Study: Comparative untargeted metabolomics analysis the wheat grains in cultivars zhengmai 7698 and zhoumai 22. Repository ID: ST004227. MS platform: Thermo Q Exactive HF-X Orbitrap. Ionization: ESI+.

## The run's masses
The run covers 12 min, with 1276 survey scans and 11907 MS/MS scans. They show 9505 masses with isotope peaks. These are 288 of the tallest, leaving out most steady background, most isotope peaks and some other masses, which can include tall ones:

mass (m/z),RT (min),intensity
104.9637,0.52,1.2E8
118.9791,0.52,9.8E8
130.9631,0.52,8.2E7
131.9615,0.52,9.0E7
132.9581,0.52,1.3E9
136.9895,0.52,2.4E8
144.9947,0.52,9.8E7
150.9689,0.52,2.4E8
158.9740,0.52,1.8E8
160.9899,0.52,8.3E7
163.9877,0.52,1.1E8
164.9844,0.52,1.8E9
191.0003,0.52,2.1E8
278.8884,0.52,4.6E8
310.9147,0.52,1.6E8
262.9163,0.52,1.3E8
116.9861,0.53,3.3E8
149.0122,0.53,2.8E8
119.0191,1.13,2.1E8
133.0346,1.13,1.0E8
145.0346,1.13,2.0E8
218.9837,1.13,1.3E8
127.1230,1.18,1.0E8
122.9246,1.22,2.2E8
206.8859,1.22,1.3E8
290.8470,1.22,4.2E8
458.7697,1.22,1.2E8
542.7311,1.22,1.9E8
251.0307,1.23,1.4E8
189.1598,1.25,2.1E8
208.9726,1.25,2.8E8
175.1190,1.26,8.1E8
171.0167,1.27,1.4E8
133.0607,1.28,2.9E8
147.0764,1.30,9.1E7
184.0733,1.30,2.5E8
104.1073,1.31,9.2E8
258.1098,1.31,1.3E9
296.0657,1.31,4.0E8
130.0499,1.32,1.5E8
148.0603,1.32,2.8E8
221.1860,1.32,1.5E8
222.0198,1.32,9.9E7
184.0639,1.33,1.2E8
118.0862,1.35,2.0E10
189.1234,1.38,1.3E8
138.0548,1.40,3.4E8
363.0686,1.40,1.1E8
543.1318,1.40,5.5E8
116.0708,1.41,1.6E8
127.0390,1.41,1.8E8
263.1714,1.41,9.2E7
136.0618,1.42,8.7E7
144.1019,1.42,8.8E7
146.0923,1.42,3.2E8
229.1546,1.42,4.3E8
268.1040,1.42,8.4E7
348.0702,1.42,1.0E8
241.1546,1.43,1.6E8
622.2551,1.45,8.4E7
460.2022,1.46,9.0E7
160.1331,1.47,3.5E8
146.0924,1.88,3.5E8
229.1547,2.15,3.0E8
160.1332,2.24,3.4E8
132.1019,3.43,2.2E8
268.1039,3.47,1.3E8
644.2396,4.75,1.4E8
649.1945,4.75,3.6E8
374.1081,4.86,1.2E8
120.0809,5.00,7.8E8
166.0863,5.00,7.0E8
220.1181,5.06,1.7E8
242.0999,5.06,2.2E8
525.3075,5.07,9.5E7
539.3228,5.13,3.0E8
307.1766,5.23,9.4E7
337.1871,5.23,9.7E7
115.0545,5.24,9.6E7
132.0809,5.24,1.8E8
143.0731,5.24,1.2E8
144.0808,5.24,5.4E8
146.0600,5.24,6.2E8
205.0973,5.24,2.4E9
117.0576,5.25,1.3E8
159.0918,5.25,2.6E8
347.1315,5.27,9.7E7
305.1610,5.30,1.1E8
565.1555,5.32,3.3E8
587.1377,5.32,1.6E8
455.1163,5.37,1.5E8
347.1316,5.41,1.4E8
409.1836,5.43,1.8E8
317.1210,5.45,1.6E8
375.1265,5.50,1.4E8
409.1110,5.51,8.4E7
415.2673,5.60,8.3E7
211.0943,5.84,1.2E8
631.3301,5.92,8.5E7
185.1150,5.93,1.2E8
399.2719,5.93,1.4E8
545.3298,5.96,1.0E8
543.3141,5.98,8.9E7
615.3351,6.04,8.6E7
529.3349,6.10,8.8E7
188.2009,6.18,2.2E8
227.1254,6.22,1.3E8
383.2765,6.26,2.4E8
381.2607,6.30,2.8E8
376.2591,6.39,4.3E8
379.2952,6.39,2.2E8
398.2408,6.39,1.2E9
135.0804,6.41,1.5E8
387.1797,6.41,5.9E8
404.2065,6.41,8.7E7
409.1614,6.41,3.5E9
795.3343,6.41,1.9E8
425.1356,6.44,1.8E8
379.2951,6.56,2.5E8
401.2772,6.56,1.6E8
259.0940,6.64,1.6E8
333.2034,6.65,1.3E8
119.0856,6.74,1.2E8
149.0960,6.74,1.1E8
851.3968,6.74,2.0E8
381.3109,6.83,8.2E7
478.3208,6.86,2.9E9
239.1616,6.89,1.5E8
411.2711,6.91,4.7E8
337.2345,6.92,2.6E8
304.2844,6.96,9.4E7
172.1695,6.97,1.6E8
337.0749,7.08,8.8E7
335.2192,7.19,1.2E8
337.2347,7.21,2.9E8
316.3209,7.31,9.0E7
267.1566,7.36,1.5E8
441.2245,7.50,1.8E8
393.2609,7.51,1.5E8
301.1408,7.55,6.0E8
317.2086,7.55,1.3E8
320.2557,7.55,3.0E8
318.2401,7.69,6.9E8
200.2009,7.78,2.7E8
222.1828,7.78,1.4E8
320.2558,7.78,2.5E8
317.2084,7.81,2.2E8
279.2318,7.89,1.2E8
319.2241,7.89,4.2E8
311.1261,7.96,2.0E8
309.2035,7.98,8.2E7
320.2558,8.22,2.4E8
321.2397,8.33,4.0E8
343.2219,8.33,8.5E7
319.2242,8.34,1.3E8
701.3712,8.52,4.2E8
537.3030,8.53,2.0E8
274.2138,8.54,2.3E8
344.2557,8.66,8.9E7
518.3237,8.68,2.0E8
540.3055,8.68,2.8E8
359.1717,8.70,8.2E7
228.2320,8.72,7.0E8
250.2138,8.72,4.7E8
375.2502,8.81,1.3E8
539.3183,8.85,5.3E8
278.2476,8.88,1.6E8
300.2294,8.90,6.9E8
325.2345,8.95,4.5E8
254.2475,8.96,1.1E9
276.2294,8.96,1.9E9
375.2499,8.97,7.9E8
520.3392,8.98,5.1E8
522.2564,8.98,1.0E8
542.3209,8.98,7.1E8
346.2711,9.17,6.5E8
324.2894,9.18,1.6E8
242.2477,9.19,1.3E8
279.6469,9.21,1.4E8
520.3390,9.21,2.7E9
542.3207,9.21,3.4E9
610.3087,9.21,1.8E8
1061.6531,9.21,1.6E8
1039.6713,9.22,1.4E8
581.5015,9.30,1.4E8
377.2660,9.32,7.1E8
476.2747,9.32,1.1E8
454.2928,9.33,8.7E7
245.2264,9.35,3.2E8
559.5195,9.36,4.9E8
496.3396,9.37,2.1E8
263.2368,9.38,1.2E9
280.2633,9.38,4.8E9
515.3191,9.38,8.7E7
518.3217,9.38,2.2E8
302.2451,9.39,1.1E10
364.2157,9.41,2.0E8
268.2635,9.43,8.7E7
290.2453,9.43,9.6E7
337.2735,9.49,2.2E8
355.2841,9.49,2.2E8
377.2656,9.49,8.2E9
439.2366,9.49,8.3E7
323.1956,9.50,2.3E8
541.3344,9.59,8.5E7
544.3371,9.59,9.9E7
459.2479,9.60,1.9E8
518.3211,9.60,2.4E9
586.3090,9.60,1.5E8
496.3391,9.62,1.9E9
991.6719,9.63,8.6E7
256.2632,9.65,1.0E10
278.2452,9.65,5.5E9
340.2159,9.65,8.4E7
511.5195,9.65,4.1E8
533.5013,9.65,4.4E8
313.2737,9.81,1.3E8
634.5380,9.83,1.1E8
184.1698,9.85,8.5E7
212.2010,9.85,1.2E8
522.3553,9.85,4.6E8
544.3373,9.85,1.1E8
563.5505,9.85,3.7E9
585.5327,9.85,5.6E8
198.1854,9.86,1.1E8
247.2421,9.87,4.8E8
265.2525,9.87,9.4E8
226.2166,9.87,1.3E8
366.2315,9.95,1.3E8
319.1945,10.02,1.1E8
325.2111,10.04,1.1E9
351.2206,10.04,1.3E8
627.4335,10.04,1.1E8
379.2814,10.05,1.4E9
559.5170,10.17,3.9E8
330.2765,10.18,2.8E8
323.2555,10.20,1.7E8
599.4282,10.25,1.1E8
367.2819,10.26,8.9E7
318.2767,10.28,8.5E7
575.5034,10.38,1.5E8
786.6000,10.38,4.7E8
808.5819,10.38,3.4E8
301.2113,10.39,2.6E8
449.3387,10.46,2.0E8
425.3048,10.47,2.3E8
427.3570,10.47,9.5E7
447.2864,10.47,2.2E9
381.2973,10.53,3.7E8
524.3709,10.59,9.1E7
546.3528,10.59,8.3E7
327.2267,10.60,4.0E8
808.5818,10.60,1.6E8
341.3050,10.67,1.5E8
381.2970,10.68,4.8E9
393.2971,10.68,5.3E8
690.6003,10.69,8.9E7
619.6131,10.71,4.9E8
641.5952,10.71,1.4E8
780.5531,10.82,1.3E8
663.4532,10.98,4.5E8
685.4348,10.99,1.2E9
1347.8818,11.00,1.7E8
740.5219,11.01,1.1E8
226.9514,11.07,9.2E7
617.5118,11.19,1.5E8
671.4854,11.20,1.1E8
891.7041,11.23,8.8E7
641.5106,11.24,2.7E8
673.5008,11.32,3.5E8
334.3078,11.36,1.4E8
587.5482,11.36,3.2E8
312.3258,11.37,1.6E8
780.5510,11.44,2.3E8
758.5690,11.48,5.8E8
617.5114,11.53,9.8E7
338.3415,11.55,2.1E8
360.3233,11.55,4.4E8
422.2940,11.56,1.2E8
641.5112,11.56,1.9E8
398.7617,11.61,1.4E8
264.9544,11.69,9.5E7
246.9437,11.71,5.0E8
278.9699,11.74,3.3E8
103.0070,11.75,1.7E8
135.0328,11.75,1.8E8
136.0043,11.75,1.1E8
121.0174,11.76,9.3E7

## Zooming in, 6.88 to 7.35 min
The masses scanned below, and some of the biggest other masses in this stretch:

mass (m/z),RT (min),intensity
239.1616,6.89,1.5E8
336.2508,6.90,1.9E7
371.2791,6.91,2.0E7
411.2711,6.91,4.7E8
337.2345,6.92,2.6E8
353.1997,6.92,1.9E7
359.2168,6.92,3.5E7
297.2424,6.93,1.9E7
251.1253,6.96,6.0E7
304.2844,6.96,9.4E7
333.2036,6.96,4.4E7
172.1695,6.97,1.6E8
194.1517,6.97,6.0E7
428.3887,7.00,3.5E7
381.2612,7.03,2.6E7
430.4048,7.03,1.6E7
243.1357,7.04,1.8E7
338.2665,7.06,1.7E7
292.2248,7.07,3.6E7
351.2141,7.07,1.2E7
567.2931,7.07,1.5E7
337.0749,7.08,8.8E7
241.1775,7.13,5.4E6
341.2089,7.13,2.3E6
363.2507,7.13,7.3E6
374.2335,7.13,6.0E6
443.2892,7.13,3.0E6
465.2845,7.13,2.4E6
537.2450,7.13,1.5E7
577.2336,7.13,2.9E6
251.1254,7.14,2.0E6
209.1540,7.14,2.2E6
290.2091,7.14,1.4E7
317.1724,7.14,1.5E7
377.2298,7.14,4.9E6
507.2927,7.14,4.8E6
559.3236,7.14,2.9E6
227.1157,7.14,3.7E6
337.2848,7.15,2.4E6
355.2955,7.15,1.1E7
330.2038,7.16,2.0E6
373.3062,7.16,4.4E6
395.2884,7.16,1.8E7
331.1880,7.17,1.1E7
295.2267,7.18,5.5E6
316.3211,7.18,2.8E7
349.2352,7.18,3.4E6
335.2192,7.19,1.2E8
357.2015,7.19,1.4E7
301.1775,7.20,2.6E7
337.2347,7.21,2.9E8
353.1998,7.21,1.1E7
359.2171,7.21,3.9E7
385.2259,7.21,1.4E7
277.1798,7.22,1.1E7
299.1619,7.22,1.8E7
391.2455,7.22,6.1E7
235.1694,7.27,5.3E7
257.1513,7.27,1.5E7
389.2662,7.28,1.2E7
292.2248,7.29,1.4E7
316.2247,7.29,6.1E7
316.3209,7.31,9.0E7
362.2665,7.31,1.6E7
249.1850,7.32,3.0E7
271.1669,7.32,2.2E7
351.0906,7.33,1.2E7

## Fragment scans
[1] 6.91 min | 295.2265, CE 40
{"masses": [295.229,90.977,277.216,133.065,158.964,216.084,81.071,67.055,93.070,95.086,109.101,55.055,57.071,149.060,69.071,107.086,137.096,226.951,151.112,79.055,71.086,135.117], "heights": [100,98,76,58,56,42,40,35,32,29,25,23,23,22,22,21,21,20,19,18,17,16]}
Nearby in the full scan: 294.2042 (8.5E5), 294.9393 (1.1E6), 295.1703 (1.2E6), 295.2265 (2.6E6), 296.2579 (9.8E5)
Losses from the precursor: H2O to 277.216. Fragments with one fitting formula: 135.117 C10H15+, 109.101 C8H13+, 107.086 C8H11+, 95.086 C7H11+, 93.070 C7H9+, 81.071 C6H9+, 79.055 C6H7+, 71.086 C5H11+, 69.071 C5H9+, 67.055 C5H7+, 57.071 C4H9+, 55.055 C4H7+. The spectrum may be mixed.

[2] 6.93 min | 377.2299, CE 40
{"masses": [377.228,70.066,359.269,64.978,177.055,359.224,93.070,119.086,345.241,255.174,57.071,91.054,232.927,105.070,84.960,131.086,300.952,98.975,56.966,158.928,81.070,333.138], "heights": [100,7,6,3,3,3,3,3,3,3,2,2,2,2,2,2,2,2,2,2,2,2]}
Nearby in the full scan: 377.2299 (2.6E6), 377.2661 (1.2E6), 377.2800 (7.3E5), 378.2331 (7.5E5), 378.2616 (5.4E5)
Fragments with one fitting formula: 131.086 C10H11+, 119.086 C9H11+, 105.070 C8H9+, 93.070 C7H9+, 91.054 C7H7+, 81.070 C6H9+, 70.066 C4H8N+, 57.071 C4H9+. Commonly read as 91.054 (benzyl or tropylium), 70.066 (proline immonium), though other structures fit.

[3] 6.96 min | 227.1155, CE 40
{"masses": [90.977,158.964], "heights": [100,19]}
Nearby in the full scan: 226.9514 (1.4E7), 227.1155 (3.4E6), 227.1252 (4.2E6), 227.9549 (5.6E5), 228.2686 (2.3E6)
Ion formula C12H16N2NaO+; adduct and structure open. This ion alone may not settle the call. Much of the strong signal is not assigned to this ion. The spectrum may be mixed.

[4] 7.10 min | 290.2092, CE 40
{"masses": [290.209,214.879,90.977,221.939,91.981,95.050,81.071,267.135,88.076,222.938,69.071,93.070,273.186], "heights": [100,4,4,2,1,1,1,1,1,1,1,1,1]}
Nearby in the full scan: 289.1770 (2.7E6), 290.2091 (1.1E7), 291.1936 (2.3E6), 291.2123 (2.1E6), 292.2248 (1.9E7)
Fragments with one fitting formula: 95.050 C6H7O+, 93.070 C7H9+, 88.076 C4H10NO+, 81.071 C6H9+, 69.071 C5H9+.

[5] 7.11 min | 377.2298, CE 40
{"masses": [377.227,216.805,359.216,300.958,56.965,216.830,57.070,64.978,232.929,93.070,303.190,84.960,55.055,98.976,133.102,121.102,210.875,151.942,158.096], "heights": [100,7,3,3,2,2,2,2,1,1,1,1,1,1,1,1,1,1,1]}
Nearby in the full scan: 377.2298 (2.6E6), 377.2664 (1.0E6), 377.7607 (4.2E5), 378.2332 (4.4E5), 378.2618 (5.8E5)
Fragments with one fitting formula: 121.102 C9H13+, 93.070 C7H9+, 57.070 C4H9+, 55.055 C4H7+.

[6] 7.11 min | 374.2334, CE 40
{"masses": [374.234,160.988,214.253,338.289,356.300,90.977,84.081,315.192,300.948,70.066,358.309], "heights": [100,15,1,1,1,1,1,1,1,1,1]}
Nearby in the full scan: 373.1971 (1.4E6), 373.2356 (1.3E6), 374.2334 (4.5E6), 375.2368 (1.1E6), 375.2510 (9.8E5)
Likely dodecyl-(2-hydroxy-3-sulfopropyl)-dimethylazanium, CCCCCCCCCCCC[N+](C)(C)CC(O)CS(=O)(=O)[O-] or a close isomer (C17H37NO4S, [M+Na]+). Estimated probability 0.74.
Assigned peaks:
70.066 = C4H8N+
84.081 = C5H10N+
160.988 = C3H6NaO4S+
214.253 = C14H32N+
374.234 = precursor

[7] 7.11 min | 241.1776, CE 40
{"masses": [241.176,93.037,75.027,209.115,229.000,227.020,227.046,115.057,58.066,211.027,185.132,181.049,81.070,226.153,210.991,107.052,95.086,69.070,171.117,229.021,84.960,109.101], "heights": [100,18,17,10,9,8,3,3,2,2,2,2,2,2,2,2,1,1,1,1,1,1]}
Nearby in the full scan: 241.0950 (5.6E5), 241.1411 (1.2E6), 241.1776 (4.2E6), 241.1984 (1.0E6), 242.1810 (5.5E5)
No annotation. The spectrum may be mixed.

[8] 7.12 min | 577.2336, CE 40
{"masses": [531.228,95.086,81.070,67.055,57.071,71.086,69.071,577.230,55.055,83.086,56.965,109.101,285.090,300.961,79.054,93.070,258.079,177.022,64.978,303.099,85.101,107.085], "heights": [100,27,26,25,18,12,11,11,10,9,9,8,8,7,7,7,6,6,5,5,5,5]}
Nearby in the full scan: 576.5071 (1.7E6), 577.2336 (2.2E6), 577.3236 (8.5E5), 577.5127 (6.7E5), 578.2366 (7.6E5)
Candidate ion formulas, none certain: C35H33N2O6+ 0.70. Top candidate: [M+H]+ of C35H32N2O6. Assuming C35H33N2O6+: peaks explained: 531.228 C34H31N2O4+, 303.099 C15H15N2O5+, 109.101 C8H13+, 107.085 C8H11+, 95.086 C7H11+, 93.070 C7H9+, 85.101 C6H13+, 83.086 C6H11+, 81.070 C6H9+, 79.054 C6H7+, 71.086 C5H11+, 69.071 C5H9+, 67.055 C5H7+, 57.071 C4H9+, 55.055 C4H7+. The spectrum may be mixed.

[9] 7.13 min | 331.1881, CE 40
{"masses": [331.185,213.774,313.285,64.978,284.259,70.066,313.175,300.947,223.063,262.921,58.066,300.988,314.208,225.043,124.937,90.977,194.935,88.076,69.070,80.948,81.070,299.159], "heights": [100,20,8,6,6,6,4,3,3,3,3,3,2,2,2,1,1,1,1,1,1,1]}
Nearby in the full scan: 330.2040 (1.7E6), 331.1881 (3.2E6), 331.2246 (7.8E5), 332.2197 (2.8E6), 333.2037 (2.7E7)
Fragments with one fitting formula: 88.076 C4H10NO+, 81.070 C6H9+, 70.066 C4H8N+, 69.070 C5H9+, 58.066 C3H8N+. Commonly read as 70.066 (proline immonium), though other structures fit.

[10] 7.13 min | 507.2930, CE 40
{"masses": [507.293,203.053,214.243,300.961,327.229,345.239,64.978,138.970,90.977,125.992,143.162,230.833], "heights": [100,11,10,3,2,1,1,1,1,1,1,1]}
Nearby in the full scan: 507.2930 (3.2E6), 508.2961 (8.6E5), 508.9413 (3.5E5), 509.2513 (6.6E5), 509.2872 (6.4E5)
Likely formula C26H44O8 ([M+Na]+, ion C26H44NaO8+). Estimated probability 0.94.
Assigned peaks:
203.053 = C6H12NaO6+
327.229 = C20H32NaO2+
507.293 = precursor

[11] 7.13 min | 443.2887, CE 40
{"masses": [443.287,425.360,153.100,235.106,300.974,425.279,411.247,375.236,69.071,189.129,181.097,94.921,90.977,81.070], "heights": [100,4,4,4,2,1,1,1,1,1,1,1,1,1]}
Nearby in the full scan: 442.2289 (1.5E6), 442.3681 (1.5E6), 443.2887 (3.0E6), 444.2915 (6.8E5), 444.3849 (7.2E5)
Losses from the precursor: H2O to 425.279. Fragments with one fitting formula: 81.070 C6H9+, 69.071 C5H9+.

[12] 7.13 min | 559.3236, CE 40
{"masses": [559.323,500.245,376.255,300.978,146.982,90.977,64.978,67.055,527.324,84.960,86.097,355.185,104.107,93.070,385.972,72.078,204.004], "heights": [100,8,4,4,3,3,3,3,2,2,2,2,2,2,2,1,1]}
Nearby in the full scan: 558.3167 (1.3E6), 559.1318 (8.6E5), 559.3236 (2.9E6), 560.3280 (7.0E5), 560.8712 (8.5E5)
Fragments with one fitting formula: 104.107 C5H14NO+, 93.070 C7H9+, 86.097 C5H12N+, 67.055 C5H7+. Commonly read as 104.107 (choline), 86.097 (leucine or isoleucine immonium), though other structures fit.

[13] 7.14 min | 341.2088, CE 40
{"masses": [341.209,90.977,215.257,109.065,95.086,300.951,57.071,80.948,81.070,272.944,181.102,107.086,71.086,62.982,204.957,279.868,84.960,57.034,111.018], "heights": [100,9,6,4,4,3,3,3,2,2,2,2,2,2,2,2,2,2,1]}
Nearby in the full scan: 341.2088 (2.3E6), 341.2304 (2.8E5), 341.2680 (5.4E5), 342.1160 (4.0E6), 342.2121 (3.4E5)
Fragments with one fitting formula: 107.086 C8H11+, 95.086 C7H11+, 81.070 C6H9+, 71.086 C5H11+, 57.071 C4H9+, 57.034 C3H5O+.

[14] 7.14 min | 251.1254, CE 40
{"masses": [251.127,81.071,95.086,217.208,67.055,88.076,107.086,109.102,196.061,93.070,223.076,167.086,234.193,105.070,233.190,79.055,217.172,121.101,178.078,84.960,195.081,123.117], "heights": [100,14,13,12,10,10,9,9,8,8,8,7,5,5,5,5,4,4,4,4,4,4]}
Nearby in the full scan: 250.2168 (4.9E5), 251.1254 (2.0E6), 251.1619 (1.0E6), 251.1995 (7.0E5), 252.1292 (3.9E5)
Ion formula C12H20NaO4+; adduct and structure open. A better scan would help confirm this. The spectrum may be mixed.

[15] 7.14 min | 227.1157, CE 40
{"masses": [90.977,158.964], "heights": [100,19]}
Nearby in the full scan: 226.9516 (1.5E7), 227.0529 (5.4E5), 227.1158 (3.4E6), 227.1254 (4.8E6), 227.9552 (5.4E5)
Ion formula C12H16N2NaO+; adduct and structure open. This ion alone may not settle the call. Much of the strong signal is not assigned to this ion. The spectrum may be mixed.

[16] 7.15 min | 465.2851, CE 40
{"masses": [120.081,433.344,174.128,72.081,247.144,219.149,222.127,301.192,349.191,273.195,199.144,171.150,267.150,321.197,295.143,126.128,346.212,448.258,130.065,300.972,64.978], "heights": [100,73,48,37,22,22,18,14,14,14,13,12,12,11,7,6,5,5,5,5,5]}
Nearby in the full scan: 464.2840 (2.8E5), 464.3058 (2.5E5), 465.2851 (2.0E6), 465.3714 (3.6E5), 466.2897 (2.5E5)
Fragments with one fitting formula: 174.128 C12H16N+, 171.150 C9H19N2O+, 130.065 C9H8N+, 126.128 C8H16N+, 120.081 C8H10N+, 72.081 C4H10N+. Commonly read as 120.081 (phenylalanine immonium), though other structures fit.

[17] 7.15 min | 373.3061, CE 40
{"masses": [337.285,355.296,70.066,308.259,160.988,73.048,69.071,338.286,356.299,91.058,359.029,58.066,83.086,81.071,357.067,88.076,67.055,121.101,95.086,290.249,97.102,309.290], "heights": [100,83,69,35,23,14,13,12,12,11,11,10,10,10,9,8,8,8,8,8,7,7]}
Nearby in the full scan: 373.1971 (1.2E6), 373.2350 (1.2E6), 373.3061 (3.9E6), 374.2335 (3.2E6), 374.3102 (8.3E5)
Likely formula C20H40N2O4 ([M+H]+, ion C20H41N2O4+). Estimated probability 0.83.
Assigned peaks:
58.066 = C3H8N+
67.055 = C5H7+
69.071 = C5H9+
70.066 = C4H8N+
81.071 = C6H9+
83.086 = C6H11+
88.076 = C4H10NO+
95.086 = C7H11+
97.102 = C7H13+
121.101 = C9H13+
290.249 = C19H32NO+
308.259 = C19H34NO2+
309.290 = C19H37N2O+
337.285 = C20H37N2O2+
355.296 = C20H39N2O3+

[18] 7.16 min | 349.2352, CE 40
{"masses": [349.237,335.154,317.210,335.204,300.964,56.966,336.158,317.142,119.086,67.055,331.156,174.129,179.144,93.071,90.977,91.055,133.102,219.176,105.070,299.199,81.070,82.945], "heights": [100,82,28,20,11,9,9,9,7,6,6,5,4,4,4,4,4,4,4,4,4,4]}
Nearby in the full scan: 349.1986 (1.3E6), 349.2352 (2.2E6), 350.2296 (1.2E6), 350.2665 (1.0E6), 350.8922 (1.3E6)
Ion formula probably C19H34NaO4+. The spectrum may be mixed.

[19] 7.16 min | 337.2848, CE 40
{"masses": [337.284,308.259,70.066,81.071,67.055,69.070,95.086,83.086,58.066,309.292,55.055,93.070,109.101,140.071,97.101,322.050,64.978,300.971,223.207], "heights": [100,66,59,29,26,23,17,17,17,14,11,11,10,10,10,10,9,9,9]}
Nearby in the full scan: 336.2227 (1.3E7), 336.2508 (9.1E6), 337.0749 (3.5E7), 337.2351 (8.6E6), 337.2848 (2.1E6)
Comes out with scan 17, and together they fit one molecule, C20H40N2O4, as [M+H]+ there and [M+H-2H2O]+ here. So this ion is probably C20H37N2O2+.
Assigned peaks:
55.055 = C4H7+
58.066 = C3H8N+
67.055 = C5H7+
69.070 = C5H9+
70.066 = C4H8N+
81.071 = C6H9+
83.086 = C6H11+
93.070 = C7H9+
95.086 = C7H11+
97.101 = C7H13+
109.101 = C8H13+
140.071 = C7H10NO2+
223.207 = C15H27O+
308.259 = C19H34NO2+
309.292 = C19H37N2O+
337.284 = precursor

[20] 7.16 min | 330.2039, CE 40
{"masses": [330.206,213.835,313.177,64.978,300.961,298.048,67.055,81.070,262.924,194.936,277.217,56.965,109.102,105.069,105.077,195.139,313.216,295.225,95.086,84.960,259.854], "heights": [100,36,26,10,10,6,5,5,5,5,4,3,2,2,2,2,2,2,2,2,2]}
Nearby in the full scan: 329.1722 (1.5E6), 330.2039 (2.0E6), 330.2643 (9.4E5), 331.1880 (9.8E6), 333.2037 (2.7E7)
Ion formula probably C18H29NNaO3+. This ion alone may not settle the call.

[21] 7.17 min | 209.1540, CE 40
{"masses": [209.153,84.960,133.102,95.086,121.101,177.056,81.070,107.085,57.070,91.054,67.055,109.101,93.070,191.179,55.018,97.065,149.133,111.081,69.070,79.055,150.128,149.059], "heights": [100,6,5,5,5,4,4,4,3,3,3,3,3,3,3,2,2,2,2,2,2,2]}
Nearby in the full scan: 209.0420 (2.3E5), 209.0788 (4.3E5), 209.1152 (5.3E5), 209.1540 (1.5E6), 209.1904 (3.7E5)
Ion formula probably C13H21O2+. Estimated probability 0.87. The spectrum may be mixed.
Assigned peaks:
55.018 = C3H3O+
57.070 = C4H9+
67.055 = C5H7+
69.070 = C5H9+
79.055 = C6H7+
81.070 = C6H9+
91.054 = C7H7+
93.070 = C7H9+
95.086 = C7H11+
97.065 = C6H9O+
107.085 = C8H11+
109.101 = C8H13+
111.081 = C7H11O+
121.101 = C9H13+
133.102 = C10H13+
149.133 = C11H17+
209.153 = precursor

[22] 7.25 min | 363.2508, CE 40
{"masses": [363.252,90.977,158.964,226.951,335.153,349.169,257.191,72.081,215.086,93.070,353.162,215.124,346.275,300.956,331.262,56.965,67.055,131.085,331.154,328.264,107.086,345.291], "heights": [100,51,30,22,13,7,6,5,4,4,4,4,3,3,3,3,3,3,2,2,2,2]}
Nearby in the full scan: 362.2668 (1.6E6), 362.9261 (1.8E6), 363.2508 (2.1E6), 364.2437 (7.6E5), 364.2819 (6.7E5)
Fragments with one fitting formula: 131.085 C10H11+, 93.070 C7H9+, 72.081 C4H10N+, 67.055 C5H7+. The spectrum may be mixed.

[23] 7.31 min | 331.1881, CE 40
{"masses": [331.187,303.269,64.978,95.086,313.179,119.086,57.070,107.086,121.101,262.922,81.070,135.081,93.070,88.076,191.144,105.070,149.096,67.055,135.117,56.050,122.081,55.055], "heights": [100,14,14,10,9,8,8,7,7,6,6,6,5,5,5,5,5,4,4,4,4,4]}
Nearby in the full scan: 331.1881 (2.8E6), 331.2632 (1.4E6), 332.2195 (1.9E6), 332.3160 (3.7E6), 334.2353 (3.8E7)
Likely formula C18H28O4 ([M+Na]+, ion C18H28NaO4+). Estimated probability 0.80.
Assigned peaks:
55.055 = C4H7+
57.070 = C4H9+
67.055 = C5H7+
81.070 = C6H9+
93.070 = C7H9+
95.086 = C7H11+
105.070 = C8H9+
107.086 = C8H11+
119.086 = C9H11+
121.101 = C9H13+
135.081 = C9H11O+
135.117 = C10H15+
149.096 = C10H13O+
191.144 = C13H19O+
313.179 = C18H26NaO3+
331.187 = precursor

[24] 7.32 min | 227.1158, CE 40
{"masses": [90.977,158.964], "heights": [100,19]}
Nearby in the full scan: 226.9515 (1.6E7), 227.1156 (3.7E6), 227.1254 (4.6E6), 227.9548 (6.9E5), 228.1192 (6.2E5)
Ion formula C12H16N2NaO+; adduct and structure open. This ion alone may not settle the call. Much of the strong signal is not assigned to this ion. The spectrum may be mixed.

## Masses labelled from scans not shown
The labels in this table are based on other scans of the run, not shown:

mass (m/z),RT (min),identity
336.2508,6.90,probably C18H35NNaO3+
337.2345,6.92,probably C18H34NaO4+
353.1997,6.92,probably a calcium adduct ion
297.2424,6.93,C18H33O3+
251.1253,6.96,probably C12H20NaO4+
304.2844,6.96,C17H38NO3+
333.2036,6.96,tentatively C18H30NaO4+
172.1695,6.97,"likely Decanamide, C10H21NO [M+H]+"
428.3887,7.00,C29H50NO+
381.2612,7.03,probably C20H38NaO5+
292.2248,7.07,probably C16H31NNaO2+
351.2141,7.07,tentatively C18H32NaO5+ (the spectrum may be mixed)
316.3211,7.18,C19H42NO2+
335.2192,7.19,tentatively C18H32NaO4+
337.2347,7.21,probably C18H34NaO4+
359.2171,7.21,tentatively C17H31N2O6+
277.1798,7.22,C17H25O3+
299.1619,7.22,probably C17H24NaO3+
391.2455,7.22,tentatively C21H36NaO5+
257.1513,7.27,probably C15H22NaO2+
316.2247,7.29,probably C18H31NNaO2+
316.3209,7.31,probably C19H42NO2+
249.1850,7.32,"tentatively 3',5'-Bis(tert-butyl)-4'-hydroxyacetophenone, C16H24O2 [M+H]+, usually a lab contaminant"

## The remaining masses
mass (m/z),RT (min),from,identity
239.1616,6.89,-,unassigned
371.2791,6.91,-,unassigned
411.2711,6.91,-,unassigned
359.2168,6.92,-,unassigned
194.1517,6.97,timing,probably [M+Na]+ of the molecule that gives 172.1695 (likely Decanamide)
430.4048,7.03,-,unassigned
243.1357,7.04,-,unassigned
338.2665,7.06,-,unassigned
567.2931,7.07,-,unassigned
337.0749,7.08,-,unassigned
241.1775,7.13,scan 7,unassigned
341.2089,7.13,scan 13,unassigned
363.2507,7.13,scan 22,unassigned
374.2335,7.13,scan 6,"likely dodecyl-(2-hydroxy-3-sulfopropyl)-dimethylazanium or an isomer, C17H37NO4S [M+Na]+, usually a lab contaminant"
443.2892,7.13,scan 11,unassigned
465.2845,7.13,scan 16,unassigned
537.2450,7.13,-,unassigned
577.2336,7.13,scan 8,unassigned
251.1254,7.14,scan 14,probably C12H20NaO4+ (the spectrum may be mixed)
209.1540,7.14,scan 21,tentatively C13H21O2+ (the spectrum may be mixed)
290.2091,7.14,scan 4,unassigned
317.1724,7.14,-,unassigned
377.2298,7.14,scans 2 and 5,unassigned
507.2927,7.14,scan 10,probably C26H44O8 [M+Na]+
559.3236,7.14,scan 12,unassigned
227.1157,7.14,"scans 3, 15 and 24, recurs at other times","probably C12H16N2NaO+ (the spectrum may be mixed) (perhaps background, or a peak's tail)"
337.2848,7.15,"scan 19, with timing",probably [M+H-2H2O]+ of the molecule that gives 373.3062 (C20H40N2O4)
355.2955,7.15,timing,probably [M+H-H2O]+ of the molecule that gives 373.3062 (C20H40N2O4)
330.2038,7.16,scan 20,tentatively C18H29NNaO3+
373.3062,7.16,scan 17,probably C20H40N2O4 [M+H]+
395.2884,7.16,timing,probably [M+Na]+ of the molecule that gives 373.3062 (C20H40N2O4)
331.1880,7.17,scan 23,probably C18H28O4 [M+Na]+
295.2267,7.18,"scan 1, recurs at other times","unassigned (perhaps background, or a peak's tail)"
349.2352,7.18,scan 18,tentatively C19H34NaO4+ (the spectrum may be mixed)
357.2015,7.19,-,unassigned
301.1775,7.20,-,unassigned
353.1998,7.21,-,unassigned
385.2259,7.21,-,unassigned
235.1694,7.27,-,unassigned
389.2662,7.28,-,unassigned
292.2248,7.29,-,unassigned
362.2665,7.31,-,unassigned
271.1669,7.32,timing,"probably [M+Na]+ of the molecule that gives 249.1850 (tentatively 3',5'-Bis(tert-butyl)-4'-hydroxyacetophenone), usually a lab contaminant"
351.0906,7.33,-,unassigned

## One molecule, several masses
- At 6.97 min, 2 masses probably come from one molecule, likely Decanamide (C10H21NO): 172.1695 [M+H]+ and 194.1517 [M+Na]+.
- At 7.16 min, 4 masses probably come from one molecule, C20H40N2O4: 373.3062 [M+H]+, 395.2884 [M+Na]+, 355.2955 [M+H-H2O]+ and 337.2848 [M+H-2H2O]+.
- At 7.32 min, 2 masses probably come from one molecule, tentatively 3',5'-Bis(tert-butyl)-4'-hydroxyacetophenone (C16H24O2), usually a lab contaminant: 249.1850 [M+H]+ and 271.1669 [M+Na]+.